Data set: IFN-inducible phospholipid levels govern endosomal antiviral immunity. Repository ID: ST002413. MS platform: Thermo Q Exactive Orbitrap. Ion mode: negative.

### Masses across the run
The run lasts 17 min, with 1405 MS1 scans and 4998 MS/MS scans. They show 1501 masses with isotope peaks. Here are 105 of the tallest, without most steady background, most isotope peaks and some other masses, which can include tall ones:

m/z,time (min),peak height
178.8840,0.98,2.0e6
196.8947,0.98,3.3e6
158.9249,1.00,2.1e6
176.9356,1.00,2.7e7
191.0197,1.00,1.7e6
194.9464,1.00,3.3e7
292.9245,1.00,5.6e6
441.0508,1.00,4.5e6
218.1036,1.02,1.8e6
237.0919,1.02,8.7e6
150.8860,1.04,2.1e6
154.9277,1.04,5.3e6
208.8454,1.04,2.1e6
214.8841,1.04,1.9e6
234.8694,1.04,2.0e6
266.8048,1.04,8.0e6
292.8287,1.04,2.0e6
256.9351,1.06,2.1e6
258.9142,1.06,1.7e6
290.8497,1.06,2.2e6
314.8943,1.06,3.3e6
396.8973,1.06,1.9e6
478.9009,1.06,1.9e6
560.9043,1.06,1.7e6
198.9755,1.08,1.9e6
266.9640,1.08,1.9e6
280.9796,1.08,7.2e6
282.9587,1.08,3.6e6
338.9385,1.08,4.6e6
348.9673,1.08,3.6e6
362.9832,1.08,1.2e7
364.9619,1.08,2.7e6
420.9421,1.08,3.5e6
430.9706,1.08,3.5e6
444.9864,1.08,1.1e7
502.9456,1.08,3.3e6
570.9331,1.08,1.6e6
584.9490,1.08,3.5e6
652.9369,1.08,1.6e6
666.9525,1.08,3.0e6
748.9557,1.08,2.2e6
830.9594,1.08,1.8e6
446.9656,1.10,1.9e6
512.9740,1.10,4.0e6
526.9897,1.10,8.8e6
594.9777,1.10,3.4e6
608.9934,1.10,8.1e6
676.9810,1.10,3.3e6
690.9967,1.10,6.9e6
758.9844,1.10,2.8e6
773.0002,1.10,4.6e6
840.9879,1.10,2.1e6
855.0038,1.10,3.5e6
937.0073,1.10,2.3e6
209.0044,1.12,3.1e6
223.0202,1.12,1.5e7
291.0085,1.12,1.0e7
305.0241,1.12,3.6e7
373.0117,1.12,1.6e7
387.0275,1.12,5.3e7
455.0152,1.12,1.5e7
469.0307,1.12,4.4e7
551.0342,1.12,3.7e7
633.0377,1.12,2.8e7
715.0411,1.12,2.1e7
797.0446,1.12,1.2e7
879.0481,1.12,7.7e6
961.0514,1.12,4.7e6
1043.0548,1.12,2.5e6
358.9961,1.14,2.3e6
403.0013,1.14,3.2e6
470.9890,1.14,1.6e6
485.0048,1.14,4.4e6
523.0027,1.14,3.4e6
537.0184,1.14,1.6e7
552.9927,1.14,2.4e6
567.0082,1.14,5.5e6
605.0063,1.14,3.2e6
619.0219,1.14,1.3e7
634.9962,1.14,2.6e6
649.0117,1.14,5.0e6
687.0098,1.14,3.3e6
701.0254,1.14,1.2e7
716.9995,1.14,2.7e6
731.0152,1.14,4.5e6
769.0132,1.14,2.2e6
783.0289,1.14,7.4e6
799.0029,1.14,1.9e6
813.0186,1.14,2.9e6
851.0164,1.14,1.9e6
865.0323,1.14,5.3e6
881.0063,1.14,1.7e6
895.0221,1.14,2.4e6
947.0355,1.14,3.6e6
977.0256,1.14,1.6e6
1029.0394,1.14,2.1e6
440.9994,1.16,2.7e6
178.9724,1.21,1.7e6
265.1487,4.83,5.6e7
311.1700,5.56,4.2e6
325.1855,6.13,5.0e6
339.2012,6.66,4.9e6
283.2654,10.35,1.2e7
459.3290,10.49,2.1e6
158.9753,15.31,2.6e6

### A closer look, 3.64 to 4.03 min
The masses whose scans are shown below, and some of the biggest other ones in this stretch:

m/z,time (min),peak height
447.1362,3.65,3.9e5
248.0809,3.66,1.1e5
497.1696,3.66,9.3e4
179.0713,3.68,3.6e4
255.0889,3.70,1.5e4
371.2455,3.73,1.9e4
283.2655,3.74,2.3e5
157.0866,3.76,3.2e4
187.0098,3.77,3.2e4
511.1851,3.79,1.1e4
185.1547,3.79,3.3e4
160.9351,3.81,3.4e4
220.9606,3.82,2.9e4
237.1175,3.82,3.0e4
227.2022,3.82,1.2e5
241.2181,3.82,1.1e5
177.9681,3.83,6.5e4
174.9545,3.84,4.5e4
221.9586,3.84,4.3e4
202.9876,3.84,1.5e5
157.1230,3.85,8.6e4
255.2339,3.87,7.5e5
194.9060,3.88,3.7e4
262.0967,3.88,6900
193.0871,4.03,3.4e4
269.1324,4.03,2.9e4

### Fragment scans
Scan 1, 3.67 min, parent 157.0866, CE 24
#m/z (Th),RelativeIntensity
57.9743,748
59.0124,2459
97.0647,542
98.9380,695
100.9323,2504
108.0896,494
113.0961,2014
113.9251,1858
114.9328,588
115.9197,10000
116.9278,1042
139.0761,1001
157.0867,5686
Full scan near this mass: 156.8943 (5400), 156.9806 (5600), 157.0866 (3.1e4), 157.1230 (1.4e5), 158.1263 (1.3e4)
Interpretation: No formula scored well. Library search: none. The spectrum may be mixed.

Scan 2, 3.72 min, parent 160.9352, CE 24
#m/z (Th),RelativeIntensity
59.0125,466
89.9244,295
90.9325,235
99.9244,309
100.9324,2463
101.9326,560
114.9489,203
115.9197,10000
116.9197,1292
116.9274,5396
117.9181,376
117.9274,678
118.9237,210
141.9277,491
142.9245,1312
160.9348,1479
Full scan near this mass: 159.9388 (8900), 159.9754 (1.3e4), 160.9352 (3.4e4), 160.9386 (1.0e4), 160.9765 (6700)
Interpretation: Reads as inorganic or metal-containing ion. Estimated probability 0.80.

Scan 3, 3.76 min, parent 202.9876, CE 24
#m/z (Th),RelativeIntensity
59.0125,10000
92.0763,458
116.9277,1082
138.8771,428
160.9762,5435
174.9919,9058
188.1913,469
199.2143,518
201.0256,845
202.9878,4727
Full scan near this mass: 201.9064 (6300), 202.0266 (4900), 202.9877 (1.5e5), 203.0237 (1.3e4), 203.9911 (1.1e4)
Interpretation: Mass differences fit CO to 174.9919, C2H2O to 160.9762. No formula scored well. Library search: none.

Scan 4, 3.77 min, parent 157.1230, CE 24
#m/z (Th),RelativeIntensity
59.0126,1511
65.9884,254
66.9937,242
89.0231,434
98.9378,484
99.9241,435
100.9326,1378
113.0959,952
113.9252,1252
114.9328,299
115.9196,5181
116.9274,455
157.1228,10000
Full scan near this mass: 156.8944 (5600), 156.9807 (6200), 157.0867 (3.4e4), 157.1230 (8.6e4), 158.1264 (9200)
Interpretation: Best ion formula, uncertain: C9H17O2-.

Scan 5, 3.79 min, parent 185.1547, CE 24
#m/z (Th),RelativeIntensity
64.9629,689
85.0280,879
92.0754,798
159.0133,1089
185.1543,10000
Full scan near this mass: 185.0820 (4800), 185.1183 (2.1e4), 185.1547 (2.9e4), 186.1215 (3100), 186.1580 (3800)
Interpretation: Best ion formula, uncertain: C11H21O2-. The spectrum may be mixed.

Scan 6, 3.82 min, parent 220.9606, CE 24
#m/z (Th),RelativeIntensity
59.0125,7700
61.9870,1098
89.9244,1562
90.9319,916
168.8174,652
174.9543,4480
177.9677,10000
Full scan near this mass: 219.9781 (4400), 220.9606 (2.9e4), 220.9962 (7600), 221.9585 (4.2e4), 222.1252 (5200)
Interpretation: Reads as inorganic or metal-containing ion. Estimated probability 0.80.

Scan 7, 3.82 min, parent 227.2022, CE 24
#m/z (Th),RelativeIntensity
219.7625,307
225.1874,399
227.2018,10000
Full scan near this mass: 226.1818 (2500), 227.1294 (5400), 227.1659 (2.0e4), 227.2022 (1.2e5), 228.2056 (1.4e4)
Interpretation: Best ion formula, uncertain: C14H27O2-. A better scan would help confirm this.

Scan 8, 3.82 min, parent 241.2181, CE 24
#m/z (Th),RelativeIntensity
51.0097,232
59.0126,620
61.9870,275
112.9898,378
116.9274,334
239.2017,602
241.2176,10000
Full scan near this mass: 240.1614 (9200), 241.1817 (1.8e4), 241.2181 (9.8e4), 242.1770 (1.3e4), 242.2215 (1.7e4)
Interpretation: Best ion formula, uncertain: C15H29O2-. A better scan would help confirm this.

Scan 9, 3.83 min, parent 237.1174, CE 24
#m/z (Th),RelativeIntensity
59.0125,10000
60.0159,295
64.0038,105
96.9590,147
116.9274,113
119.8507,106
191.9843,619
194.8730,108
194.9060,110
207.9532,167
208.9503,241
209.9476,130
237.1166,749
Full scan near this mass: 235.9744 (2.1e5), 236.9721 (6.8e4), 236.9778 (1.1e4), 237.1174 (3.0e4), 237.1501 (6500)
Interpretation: Tentative formulas, best first: C10H21O4S- 0.33. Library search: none. The spectrum may be mixed.

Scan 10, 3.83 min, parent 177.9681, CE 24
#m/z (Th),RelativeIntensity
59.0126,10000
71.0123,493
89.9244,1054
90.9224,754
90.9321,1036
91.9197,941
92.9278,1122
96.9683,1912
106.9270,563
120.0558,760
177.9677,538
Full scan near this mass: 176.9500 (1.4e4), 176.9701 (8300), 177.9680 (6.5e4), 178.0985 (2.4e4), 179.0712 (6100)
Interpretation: Reads as inorganic or metal-containing ion. Estimated probability 0.80.

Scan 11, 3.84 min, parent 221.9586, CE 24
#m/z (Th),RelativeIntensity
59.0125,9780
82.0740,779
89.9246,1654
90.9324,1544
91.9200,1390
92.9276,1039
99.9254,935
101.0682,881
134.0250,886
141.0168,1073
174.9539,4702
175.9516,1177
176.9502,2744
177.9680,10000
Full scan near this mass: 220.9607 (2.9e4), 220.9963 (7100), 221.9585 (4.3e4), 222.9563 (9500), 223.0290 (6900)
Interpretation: Reads as inorganic or metal-containing ion. Estimated probability 0.80.

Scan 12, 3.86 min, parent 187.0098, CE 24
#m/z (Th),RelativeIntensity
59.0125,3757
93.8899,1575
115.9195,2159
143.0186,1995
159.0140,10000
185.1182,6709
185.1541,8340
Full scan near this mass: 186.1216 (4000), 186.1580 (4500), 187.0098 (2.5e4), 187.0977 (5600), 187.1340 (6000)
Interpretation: Mass differences fit CO to 159.0140. No formula scored well. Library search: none.

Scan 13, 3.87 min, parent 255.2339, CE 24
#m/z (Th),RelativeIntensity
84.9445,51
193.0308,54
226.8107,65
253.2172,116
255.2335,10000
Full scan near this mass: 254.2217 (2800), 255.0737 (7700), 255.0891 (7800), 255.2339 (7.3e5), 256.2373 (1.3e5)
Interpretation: Best ion formula, uncertain: C16H31O2-.

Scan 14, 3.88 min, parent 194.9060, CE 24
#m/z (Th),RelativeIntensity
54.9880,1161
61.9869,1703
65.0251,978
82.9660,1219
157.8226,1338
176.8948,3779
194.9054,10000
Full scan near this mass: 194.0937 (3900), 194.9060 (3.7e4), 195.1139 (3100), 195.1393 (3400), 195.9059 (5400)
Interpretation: Reads as inorganic or metal-containing ion. Estimated probability 0.65.

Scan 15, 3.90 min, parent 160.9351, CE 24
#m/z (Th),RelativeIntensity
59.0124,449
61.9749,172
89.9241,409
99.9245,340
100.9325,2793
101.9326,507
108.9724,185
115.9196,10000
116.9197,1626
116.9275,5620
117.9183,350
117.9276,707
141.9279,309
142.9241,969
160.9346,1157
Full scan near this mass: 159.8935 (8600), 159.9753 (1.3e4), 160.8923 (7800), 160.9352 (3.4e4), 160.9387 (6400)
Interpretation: Reads as inorganic or metal-containing ion. Estimated probability 0.80.

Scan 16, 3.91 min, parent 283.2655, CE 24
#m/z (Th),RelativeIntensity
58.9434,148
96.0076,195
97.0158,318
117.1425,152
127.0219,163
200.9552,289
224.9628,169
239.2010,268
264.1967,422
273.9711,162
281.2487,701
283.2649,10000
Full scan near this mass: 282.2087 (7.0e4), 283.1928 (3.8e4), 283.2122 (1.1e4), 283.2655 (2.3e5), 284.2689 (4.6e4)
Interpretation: Likely formula C18H36O2 ([M-H]-, ion C18H35O2-).

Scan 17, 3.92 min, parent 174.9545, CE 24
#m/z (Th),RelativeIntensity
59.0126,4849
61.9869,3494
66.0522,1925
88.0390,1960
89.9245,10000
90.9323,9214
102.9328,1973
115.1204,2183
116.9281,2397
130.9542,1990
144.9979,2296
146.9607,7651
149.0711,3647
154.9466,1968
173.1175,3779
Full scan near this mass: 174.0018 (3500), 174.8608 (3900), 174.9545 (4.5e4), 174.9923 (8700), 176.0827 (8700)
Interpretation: Reads as inorganic or metal-containing ion. Estimated probability 0.80.

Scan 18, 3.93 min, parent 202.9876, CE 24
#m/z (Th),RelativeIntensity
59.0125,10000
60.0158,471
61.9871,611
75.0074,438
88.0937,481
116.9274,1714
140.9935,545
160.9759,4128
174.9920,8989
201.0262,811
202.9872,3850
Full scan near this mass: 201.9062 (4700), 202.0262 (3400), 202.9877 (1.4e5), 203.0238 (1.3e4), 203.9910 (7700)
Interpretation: Mass differences fit CO to 174.9920. Tentative formulas, best first: C5H4N2O5P- 0.15. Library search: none.

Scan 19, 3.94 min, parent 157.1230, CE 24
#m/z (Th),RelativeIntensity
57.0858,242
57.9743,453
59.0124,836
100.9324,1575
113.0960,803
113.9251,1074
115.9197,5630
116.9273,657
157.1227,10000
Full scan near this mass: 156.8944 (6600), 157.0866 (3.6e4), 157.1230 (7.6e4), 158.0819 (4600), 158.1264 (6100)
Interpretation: Best ion formula, uncertain: C9H17O2-.

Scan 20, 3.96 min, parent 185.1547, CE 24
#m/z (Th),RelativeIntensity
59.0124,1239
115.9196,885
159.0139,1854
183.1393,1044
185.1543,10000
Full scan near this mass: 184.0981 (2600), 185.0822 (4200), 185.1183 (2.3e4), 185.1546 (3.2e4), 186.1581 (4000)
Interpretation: Likely formula C11H22O2 ([M-H]-, ion C11H21O2-). The spectrum may be mixed.

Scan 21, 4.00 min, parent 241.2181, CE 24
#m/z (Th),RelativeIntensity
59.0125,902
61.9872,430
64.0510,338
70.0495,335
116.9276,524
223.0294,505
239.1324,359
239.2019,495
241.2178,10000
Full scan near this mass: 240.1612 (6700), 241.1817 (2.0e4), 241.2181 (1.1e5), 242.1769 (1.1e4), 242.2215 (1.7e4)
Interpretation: Best ion formula, uncertain: C15H29O2-.

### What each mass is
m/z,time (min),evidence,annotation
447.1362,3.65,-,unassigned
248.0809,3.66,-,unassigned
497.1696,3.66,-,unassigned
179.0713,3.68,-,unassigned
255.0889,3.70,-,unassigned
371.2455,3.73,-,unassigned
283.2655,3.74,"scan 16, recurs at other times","probably C18H36O2 [M-H]- (perhaps background, or a peak's tail)"
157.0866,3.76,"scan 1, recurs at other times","unassigned (perhaps background, or a peak's tail)"
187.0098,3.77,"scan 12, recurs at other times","unassigned (perhaps background, or a peak's tail)"
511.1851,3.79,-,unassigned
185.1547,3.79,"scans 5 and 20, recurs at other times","probably C11H22O2 [M-H]- (the spectrum may be mixed) (perhaps background, or a peak's tail)"
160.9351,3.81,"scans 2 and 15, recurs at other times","probably an inorganic or metal-containing ion (perhaps background, or a peak's tail)"
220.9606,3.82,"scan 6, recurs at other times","probably an inorganic or metal-containing ion (perhaps background, or a peak's tail)"
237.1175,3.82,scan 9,unassigned
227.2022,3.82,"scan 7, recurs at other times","tentatively C14H27O2- (perhaps background, or a peak's tail)"
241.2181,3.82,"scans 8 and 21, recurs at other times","tentatively C15H29O2- (perhaps background, or a peak's tail)"
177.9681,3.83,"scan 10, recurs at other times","probably an inorganic or metal-containing ion (perhaps background, or a peak's tail)"
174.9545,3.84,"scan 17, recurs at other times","probably an inorganic or metal-containing ion (perhaps background, or a peak's tail)"
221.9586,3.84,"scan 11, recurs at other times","probably an inorganic or metal-containing ion (perhaps background, or a peak's tail)"
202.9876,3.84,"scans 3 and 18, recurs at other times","unassigned (perhaps background, or a peak's tail)"
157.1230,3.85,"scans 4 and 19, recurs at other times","tentatively C9H17O2- (perhaps background, or a peak's tail)"
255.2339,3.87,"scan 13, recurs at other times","tentatively C16H31O2- (perhaps background, or a peak's tail)"
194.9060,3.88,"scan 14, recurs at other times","probably an inorganic or metal-containing ion (perhaps background, or a peak's tail)"
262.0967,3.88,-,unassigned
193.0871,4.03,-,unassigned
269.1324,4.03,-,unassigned